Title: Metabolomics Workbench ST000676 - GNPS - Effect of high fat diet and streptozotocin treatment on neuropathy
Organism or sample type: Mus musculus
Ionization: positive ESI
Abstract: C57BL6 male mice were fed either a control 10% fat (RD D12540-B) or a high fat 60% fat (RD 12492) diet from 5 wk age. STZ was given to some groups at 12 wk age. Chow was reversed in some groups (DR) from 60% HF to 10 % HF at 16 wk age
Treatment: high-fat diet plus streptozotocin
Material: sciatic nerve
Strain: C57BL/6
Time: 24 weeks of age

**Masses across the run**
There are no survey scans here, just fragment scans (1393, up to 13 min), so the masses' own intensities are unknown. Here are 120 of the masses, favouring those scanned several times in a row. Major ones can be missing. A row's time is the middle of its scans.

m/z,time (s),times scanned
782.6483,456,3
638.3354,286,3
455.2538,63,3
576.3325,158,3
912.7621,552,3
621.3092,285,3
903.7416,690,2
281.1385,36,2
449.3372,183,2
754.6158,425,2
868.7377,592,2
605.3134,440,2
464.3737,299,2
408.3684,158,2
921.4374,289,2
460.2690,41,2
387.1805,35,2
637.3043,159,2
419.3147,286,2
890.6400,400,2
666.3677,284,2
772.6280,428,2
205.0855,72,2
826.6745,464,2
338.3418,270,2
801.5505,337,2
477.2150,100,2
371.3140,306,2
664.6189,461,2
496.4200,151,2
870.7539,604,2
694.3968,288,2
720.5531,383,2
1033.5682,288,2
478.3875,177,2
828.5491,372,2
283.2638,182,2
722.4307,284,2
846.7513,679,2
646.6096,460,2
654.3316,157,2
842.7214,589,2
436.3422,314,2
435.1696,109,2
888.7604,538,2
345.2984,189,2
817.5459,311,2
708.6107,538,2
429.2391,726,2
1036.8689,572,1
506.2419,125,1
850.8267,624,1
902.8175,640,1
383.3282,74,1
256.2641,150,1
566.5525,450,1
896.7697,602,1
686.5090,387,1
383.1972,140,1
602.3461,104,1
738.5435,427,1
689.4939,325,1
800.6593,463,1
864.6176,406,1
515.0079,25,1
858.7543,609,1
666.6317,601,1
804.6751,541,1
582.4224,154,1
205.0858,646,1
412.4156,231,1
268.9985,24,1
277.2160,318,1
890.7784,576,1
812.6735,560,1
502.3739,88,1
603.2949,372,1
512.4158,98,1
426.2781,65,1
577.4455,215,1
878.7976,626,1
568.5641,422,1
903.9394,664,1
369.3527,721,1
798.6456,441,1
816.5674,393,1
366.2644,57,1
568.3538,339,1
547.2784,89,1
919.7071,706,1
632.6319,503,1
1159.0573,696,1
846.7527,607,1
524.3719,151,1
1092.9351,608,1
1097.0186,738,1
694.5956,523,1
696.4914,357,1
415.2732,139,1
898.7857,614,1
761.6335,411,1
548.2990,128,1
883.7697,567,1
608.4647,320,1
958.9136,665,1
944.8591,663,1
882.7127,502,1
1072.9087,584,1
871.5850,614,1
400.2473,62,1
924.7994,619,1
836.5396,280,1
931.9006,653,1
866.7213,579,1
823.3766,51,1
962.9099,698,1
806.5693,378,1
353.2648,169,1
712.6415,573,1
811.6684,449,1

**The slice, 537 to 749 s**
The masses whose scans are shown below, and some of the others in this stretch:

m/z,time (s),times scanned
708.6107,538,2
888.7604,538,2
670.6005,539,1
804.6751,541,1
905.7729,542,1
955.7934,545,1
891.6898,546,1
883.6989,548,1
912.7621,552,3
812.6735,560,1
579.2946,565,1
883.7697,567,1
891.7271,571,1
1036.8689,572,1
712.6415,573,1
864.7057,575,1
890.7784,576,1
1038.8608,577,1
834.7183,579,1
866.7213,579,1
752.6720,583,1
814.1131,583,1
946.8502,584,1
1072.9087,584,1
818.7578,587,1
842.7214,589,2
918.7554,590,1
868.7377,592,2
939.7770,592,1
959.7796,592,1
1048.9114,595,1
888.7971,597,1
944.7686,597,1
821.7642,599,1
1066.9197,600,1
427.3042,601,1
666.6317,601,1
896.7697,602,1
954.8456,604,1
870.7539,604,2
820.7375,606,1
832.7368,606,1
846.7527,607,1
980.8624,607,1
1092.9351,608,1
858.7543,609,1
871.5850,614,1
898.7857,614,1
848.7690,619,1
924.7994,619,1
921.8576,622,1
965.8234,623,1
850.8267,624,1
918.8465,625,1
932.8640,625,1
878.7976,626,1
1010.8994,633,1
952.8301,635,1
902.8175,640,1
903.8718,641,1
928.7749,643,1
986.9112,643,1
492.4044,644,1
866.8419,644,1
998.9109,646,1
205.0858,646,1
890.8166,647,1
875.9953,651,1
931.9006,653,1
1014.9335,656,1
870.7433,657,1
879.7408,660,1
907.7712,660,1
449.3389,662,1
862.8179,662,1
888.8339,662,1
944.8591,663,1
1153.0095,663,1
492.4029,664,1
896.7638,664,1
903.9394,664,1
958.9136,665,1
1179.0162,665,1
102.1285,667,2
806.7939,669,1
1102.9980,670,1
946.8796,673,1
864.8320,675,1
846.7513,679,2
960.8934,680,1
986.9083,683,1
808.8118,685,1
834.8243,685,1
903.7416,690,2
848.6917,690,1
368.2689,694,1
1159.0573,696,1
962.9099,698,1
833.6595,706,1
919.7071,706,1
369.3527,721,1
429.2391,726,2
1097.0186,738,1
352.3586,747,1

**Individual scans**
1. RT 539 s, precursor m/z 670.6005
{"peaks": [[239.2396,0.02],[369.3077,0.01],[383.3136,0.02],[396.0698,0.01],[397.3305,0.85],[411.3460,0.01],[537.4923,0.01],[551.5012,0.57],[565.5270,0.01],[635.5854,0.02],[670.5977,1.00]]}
Likely formula C40H76O6 ([M+NH4]+, ion C40H80NO6+). Estimated probability 0.97.
Annotated peaks: m/z 397.3305 C24H45O4+; m/z 551.5012 C35H67O4+; m/z 670.5977 C40H80NO6+ precursor

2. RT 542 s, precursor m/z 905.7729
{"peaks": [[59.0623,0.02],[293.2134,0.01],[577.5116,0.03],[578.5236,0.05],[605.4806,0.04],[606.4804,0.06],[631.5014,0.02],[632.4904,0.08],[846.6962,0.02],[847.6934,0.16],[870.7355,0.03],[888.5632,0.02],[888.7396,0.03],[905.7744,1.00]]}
Mass differences fit H2O + NH3 to 870.7355, C3H9N to 846.6962.

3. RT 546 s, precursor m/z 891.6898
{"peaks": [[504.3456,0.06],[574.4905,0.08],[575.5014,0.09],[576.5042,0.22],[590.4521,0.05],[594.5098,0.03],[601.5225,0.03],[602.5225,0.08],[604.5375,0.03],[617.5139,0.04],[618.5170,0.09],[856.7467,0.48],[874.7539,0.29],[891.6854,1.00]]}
Ion formula probably C52H96N2O7P+. Another ion of the same compound would help confirm this.

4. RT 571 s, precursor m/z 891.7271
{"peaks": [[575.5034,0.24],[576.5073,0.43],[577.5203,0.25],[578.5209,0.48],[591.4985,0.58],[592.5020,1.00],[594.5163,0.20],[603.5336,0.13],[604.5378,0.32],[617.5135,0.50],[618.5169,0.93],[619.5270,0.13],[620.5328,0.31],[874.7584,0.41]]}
Ion formula probably C57H96NO6+. What was isolated is the M+1 isotope of that ion. Estimated probability 0.61.

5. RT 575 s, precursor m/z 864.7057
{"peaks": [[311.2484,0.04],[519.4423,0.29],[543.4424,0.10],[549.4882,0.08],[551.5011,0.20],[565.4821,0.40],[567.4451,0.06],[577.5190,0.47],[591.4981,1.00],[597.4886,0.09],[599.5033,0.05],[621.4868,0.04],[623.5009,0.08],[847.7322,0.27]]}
Composition C55H94NO6+; not identified further. This scan alone may not settle the call. Estimated probability 0.96.
Annotated peaks: m/z 549.4882 C35H65O4+; m/z 551.5011 C35H67O4+; m/z 565.4821 C35H65O5+; m/z 577.5190 C37H69O4+; m/z 591.4981 C37H67O5+; m/z 597.4886 C39H65O4+; m/z 599.5033 C39H67O4+; m/z 623.5009 C41H67O4+

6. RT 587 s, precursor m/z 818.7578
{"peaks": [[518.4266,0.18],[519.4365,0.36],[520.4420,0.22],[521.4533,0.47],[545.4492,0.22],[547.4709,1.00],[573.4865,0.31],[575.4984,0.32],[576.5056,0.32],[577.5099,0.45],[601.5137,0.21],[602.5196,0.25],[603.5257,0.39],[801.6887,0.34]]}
Ion formula probably C52H100NO5+. Another ion of the same compound would help confirm this.

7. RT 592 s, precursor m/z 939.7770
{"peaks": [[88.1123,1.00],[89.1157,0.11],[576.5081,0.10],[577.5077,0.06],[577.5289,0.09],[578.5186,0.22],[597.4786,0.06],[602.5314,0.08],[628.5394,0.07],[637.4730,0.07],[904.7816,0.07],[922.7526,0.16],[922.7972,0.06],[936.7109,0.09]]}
Mass differences fit NH3 to 922.7526. Small ions: 88.1123 C5H14N+.

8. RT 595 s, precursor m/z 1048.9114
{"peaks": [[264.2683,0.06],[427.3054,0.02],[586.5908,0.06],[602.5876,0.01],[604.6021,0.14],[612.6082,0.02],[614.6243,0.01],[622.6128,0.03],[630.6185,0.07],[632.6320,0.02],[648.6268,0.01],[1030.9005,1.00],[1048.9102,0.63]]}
Ion formula probably C64H122NO9+. Estimated probability 0.89. Class: Sphingolipids.
Annotated peaks: m/z 264.2683 C18H34N+; m/z 586.5908 C40H76NO+; m/z 604.6021 C40H78NO2+; m/z 630.6185 C42H80NO2+; m/z 1030.9005 C64H120NO8+ (H2O lost); m/z 1048.9102 C64H122NO9+ precursor

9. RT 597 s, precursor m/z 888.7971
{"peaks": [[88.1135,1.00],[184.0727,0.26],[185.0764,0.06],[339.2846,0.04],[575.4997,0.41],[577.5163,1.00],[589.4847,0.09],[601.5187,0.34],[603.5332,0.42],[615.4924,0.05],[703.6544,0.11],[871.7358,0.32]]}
Composition C56H106NO6+; not identified further. Estimated probability 0.95. Class: Glycerolipids.
Annotated peaks: m/z 575.4997 C37H67O4+; m/z 577.5163 C37H69O4+; m/z 589.4847 C37H65O5+; m/z 601.5187 C39H69O4+; m/z 603.5332 C39H71O4+; m/z 703.6544 C46H87O4+

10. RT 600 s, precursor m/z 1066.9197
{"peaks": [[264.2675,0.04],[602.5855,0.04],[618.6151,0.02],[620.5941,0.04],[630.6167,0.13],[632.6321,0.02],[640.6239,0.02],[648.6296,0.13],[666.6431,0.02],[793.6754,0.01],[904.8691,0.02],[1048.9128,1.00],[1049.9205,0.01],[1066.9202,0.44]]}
Tentatively CCCCCCCCCCCC=CC(O)C(COC1OC(CO)C(O)C(O)C1OC(=O)CCCCCCCCCCCCCCC)NC(=O)C(O)CCCCCCCCCCCCCCCCCCCCCCCC or a related isomer (C64H123NO10, [M+H]+). Estimated probability 0.53. Class: Sphingolipids.
Annotated peaks: m/z 620.5941 C40H78NO3+; m/z 630.6167 C42H80NO2+; m/z 648.6296 C42H82NO3+; m/z 1048.9128 C64H122NO9+ (H2O lost); m/z 1066.9202 C64H124NO10+ precursor

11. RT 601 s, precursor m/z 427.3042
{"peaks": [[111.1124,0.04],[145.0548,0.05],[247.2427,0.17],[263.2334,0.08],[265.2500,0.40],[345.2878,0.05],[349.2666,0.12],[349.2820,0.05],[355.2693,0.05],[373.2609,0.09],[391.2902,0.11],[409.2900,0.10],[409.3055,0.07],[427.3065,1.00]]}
Ion formula probably C24H43O6+.

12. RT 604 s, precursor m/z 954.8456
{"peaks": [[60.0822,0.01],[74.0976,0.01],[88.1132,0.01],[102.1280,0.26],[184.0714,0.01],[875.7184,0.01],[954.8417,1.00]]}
Ion formula probably C61H112NO6+. This scan alone may not settle the call. Estimated probability 0.89.

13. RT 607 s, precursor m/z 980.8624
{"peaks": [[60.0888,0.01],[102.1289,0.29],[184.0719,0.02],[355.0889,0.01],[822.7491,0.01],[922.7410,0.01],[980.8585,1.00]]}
Ion formula probably C63H114NO6+. This scan alone may not settle the call.

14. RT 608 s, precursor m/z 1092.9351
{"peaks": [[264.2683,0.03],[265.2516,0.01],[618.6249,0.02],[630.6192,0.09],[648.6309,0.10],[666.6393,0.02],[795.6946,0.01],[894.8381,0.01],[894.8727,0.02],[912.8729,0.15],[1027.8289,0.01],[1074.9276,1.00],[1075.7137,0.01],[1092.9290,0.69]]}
Likely formula C66H125NO10 ([M+H]+, ion C66H126NO10+). Estimated probability 0.97. Class: Sphingolipids.
Annotated peaks: m/z 630.6192 C42H80NO2+; m/z 648.6309 C42H82NO3+; m/z 912.8729 C60H114NO4+; m/z 1074.9276 C66H124NO9+ (H2O lost); m/z 1092.9290 C66H126NO10+ precursor
Candidates for C66H125NO10 [M+H]+, with the chance of each: CCCCCCC=CCCCCCCCCCC(=O)OC1C(OCC(NC(=O)C(O)CCCCCCCCCCCCCCCCCCCCCC)C(O)C=CCCCCCCCCCCCCC)OC(CO)C(O)C1O: 15%; none of these: 85%

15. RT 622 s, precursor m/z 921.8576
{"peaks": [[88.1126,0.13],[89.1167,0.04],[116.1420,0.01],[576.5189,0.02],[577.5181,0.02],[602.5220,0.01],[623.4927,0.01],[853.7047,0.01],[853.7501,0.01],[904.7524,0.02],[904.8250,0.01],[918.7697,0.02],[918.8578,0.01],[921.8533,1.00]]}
Ion formula probably C57H113N2O6+. Another ion of the same compound would help confirm this. Estimated probability 0.73.
Annotated peaks: m/z 88.1126 C5H14N+; m/z 116.1420 C7H18N+; m/z 576.5189 C33H70NO6+; m/z 577.5181 C37H69O4+; m/z 904.8250 C57H110NO6+ (NH3 lost); m/z 921.8533 C57H113N2O6+ precursor

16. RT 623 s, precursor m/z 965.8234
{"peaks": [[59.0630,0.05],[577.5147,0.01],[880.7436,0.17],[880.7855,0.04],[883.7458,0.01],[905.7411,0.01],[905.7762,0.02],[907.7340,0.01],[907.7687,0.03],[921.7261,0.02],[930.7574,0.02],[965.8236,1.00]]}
Ion formula probably C61H109N2O6+. Another ion of the same compound would help confirm this.

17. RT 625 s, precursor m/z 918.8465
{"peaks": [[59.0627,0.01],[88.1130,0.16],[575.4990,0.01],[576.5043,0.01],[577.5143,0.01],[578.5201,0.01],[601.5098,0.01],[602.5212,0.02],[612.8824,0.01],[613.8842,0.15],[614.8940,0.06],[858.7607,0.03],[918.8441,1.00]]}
Ion formula probably C58H112NO6+.

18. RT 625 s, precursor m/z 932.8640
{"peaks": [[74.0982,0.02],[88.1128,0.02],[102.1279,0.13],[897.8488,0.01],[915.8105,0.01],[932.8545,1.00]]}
Ion formula probably C59H114NO6+. Estimated probability 0.80.

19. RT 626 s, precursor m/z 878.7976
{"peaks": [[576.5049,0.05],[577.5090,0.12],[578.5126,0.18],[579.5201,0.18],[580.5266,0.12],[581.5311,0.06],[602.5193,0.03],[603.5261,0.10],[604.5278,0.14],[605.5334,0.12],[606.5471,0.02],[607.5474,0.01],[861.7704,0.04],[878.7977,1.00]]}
Mass differences fit NH3 to 861.7704. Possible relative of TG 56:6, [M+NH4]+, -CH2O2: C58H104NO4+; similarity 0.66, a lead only.

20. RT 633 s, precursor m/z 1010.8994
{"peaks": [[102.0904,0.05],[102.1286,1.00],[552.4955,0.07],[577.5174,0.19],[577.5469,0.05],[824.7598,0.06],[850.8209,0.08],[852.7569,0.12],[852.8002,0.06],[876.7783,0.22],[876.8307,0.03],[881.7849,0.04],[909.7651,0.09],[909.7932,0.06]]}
Ion formula probably C65H118NO6+. What was isolated is the M+2 isotope of that ion. Estimated probability 0.56.

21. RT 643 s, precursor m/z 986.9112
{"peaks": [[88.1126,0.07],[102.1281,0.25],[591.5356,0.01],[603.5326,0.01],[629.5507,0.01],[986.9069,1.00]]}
Ion formula probably C63H120NO6+. Estimated probability 0.80.
Annotated peaks: m/z 603.5326 C39H71O4+; m/z 986.9069 C63H120NO6+ precursor

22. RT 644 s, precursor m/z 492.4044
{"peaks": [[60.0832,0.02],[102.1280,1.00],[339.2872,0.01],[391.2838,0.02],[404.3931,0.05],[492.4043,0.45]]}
Ion formula probably C30H54NO4+. Estimated probability 0.74.
Annotated peaks: m/z 102.1280 C6H16N+; m/z 492.4043 C30H54NO4+ precursor

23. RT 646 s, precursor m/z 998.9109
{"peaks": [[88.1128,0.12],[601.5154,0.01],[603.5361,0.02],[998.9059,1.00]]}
Ion formula probably C64H120NO6+. Estimated probability 0.68.
Annotated peaks: m/z 601.5154 C39H69O4+; m/z 603.5361 C39H71O4+; m/z 998.9059 C64H120NO6+ precursor

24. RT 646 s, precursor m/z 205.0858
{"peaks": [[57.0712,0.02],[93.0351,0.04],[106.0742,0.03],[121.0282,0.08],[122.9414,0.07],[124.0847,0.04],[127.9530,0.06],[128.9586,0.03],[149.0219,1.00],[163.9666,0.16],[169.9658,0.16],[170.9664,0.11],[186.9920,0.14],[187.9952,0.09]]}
Likely Monobutyl phthalate, CCCCOC(=O)c1ccccc1C(=O)O or a close isomer (C12H14O4, [M+H-H2O]+). Estimated probability 0.82.
Annotated peaks: m/z 121.0282 C7H5O2+ (C5H8O lost); m/z 149.0219 C8H5O3+ (C4H8 lost)
Candidates for C12H14O4 [M+H-H2O]+, with the chance of each: Monobutyl phthalate, CCCCOC(=O)c1ccccc1C(=O)O: 39%; none of these: 61%

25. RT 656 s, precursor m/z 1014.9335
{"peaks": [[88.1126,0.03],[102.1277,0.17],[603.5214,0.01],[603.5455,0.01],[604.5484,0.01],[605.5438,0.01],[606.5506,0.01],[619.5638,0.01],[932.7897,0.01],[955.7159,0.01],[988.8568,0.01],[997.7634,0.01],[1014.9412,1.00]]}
Ion formula probably C65H124NO6+. This scan alone may not settle the call. Estimated probability 0.73.
Annotated peaks: m/z 619.5638 C40H75O4+; m/z 1014.9412 C65H124NO6+ precursor

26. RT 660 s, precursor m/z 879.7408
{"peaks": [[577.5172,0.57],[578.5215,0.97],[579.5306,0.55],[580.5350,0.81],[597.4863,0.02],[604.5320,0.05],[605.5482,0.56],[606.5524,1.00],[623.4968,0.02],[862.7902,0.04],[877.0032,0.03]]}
Ion formula probably C55H100NaO6+. The call may need more than this one scan. Estimated probability 0.69.

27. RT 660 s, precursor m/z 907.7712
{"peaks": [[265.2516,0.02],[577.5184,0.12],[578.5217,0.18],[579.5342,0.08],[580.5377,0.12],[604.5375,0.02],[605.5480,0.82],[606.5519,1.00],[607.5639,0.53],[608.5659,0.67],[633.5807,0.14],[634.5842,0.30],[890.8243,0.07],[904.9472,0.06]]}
Ion formula probably C57H104NaO6+. The call may need more than this one scan. Estimated probability 0.65.

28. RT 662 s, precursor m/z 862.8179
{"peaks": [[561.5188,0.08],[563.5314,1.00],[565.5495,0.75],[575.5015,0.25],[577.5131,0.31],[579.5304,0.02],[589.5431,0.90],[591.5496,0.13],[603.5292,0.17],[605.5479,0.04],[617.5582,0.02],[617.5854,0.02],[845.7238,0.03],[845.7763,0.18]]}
Composition C55H108NO5+; not identified further. This scan alone may not settle the call.

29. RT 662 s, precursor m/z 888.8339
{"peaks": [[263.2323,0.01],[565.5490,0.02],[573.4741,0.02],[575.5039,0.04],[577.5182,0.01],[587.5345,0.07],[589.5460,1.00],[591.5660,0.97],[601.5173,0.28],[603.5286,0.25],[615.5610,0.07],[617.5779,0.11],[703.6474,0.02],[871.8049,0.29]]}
Ion formula probably C57H110NO5+. This scan alone may not settle the call.

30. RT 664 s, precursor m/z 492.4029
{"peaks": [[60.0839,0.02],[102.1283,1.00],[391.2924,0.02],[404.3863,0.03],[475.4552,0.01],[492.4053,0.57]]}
Ion formula probably C30H54NO4+. Estimated probability 0.74.
Annotated peaks: m/z 102.1283 C6H16N+; m/z 492.4053 C30H54NO4+ precursor

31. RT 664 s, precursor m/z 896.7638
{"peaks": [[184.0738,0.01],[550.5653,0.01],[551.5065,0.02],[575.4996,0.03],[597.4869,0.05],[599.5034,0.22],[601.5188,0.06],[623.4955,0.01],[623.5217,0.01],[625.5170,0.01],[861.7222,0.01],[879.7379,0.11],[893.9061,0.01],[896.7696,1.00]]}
triacylglycerol; TG 54:6; C57H98O6; [M+NH4]+.
Annotated peaks: m/z 575.4996 C37H67O4+; m/z 597.4869 C39H65O4+; m/z 599.5034 C39H67O4+; m/z 601.5188 C39H69O4+; m/z 879.7379 C57H99O6+ (NH3 lost); m/z 896.7696 C57H102NO6+ precursor

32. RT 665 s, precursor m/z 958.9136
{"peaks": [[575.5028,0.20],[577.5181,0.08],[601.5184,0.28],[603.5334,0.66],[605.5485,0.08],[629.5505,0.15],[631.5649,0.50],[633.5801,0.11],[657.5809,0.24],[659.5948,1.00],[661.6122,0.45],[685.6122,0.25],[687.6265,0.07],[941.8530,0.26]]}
Ion formula probably C62H120NO5+. Another ion of the same compound would help confirm this. Estimated probability 0.56.
Annotated peaks: m/z 575.5028 C37H67O4+; m/z 577.5181 C37H69O4+; m/z 603.5334 C39H71O4+; m/z 605.5485 C39H73O4+; m/z 631.5649 C41H75O4+; m/z 633.5801 C41H77O4+; m/z 659.5948 C43H79O4+; m/z 661.6122 C43H81O4+; m/z 687.6265 C45H83O4+

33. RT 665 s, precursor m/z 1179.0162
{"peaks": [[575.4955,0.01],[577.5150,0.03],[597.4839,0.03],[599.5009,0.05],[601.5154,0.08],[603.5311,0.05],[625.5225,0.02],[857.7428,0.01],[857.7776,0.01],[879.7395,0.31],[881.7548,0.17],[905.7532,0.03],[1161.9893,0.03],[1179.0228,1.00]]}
Ion formula probably C75H136NO8+. Estimated probability 0.66.
Annotated peaks: m/z 879.7395 C57H99O6+; m/z 881.7548 C57H101O6+; m/z 905.7532 C59H101O6+; m/z 1161.9893 C75H133O8+ (NH3 lost); m/z 1179.0228 C75H136NO8+ precursor
Candidates for C75H132O8 [M+NH4]+, with the chance of each: CCC=CCC=CCC=CCCCCCCCC(=O)OC(COC(=O)CCCCCCCC=CCC=CCCCCC)COC(=O)CCCCCC(CCCCCCCCCCC)OC(=O)CCCCCCCC=CCCCCCCCC (in silico): 11%; none of these: 89%

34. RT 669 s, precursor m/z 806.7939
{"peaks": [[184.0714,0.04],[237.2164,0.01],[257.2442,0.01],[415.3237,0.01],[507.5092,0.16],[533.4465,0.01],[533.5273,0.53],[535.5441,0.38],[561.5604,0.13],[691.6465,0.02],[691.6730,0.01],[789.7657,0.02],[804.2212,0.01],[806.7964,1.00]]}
Ion formula probably C52H104NO4+. Estimated probability 0.62.
Annotated peaks: m/z 507.5092 C34H67O2+; m/z 533.5273 C36H69O2+; m/z 535.5441 C36H71O2+; m/z 561.5604 C38H73O2+; m/z 806.7964 C52H104NO4+ precursor

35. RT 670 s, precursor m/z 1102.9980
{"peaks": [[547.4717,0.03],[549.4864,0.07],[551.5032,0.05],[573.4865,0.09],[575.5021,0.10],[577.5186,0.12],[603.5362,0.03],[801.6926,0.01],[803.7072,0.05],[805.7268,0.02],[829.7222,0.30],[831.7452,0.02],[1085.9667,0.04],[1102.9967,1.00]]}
Ion formula probably C69H132NO8+.

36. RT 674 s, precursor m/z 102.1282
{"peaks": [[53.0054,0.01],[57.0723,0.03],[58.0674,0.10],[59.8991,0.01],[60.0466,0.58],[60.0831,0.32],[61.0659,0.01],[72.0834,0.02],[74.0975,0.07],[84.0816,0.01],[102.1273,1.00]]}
Ion formula probably C6H16N+.

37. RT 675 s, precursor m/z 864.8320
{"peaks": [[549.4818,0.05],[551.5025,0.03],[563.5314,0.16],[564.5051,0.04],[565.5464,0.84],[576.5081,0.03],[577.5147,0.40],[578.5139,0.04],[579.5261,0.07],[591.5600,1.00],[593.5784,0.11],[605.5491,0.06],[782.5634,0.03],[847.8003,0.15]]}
Ion formula probably C55H110NO5+. This scan alone may not settle the call.

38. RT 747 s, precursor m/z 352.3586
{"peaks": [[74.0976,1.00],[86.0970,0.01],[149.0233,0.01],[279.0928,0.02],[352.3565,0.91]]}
Ion formula probably C23H46NO+. This scan alone may not settle the call.

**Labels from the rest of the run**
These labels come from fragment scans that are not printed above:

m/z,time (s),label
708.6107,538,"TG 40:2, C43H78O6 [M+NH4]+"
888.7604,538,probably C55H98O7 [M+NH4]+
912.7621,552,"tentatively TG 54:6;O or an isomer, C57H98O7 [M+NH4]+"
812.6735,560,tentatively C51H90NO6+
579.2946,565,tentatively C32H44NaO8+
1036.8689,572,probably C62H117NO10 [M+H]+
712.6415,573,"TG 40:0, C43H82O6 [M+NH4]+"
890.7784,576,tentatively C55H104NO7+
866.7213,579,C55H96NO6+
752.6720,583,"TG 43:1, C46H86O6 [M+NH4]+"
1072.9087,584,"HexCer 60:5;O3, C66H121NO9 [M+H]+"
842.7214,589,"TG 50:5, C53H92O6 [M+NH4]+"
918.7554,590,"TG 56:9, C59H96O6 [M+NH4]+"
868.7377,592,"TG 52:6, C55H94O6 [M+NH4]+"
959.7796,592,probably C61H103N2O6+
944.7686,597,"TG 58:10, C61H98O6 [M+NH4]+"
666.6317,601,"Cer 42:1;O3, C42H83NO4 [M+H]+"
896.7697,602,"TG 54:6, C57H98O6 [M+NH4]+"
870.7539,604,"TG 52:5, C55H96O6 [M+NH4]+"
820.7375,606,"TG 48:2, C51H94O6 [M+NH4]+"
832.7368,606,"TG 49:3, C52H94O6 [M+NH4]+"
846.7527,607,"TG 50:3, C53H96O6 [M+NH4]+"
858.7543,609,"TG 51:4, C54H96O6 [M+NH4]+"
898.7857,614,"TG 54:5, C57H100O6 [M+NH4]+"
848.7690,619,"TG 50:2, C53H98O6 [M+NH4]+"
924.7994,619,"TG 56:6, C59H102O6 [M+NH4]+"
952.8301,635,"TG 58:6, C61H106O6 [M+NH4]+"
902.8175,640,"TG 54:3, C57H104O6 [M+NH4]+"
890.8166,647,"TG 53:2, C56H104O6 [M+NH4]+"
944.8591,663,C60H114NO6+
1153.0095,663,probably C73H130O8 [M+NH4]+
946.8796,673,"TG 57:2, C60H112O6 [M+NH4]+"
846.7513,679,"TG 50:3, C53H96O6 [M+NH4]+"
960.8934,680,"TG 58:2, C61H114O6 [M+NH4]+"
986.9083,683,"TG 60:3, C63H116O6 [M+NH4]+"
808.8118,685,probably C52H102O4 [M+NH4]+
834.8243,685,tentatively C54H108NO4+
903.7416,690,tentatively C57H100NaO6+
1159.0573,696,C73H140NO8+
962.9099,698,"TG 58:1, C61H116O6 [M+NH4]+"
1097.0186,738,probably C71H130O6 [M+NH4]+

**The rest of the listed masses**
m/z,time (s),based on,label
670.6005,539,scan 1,probably C40H76O6 [M+NH4]+
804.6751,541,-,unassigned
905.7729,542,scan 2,unassigned
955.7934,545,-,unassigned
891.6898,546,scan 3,tentatively C52H96N2O7P+
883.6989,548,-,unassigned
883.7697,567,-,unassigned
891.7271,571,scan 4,perhaps an isotope peak of C57H96NO6+
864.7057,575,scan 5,probably C55H94NO6+
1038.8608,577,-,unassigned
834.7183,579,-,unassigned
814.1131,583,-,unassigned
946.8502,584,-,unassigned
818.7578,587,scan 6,tentatively C52H100NO5+
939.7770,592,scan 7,unassigned
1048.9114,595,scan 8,tentatively C64H122NO9+
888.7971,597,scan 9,C56H106NO6+
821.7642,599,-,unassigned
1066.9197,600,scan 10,"tentatively CCCCCCCCCCCC=CC(O)C(COC1OC(CO)C(O)C(O)C1OC(=O)CCCCCCCCCCCCCCC)NC(=O)C(O)CCCCCCCCCCCCCCCCCCCCCCCC or an isomer, C64H123NO10 [M+H]+"
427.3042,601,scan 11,tentatively C24H43O6+
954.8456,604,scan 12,tentatively C61H112NO6+
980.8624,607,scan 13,tentatively C63H114NO6+
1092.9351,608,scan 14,probably C66H125NO10 [M+H]+
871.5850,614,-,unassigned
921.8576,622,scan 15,tentatively C57H113N2O6+
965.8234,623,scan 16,tentatively C61H109N2O6+
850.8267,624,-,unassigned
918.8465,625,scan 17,tentatively C58H112NO6+
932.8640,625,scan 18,tentatively C59H114NO6+
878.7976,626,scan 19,unassigned
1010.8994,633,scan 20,perhaps an isotope peak of C65H118NO6+
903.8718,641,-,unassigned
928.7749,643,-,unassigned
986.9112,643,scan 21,tentatively C63H120NO6+
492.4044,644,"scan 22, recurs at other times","tentatively C30H54NO4+ (perhaps background, or a peak's tail)"
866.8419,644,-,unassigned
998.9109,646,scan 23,tentatively C64H120NO6+
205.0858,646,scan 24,"likely Monobutyl phthalate or an isomer, C12H14O4 [M+H-H2O]+, usually a lab contaminant"
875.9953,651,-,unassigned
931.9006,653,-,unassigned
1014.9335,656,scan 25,tentatively C65H124NO6+
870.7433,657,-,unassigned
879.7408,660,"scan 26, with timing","tentatively C55H100NaO6+, though it may just be [M+H]+ of the molecule that gives 896.7638 (TG 54:6)"
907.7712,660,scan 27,tentatively C57H104NaO6+
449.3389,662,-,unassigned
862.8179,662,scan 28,probably C55H108NO5+
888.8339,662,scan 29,tentatively C57H110NO5+
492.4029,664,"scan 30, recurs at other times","tentatively C30H54NO4+ (perhaps background, or a peak's tail)"
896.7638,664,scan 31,"TG 54:6, C57H98O6 [M+NH4]+"
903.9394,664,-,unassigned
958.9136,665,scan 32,tentatively C62H120NO5+
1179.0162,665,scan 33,tentatively C75H136NO8+
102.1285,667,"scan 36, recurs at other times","tentatively C6H16N+ (perhaps background, or a peak's tail)"
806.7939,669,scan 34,tentatively C52H104NO4+
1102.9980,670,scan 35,tentatively C69H132NO8+
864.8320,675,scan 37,tentatively C55H110NO5+
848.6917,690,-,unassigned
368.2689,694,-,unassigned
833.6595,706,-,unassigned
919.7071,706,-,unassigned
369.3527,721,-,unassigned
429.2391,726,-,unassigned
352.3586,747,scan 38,tentatively C23H46NO+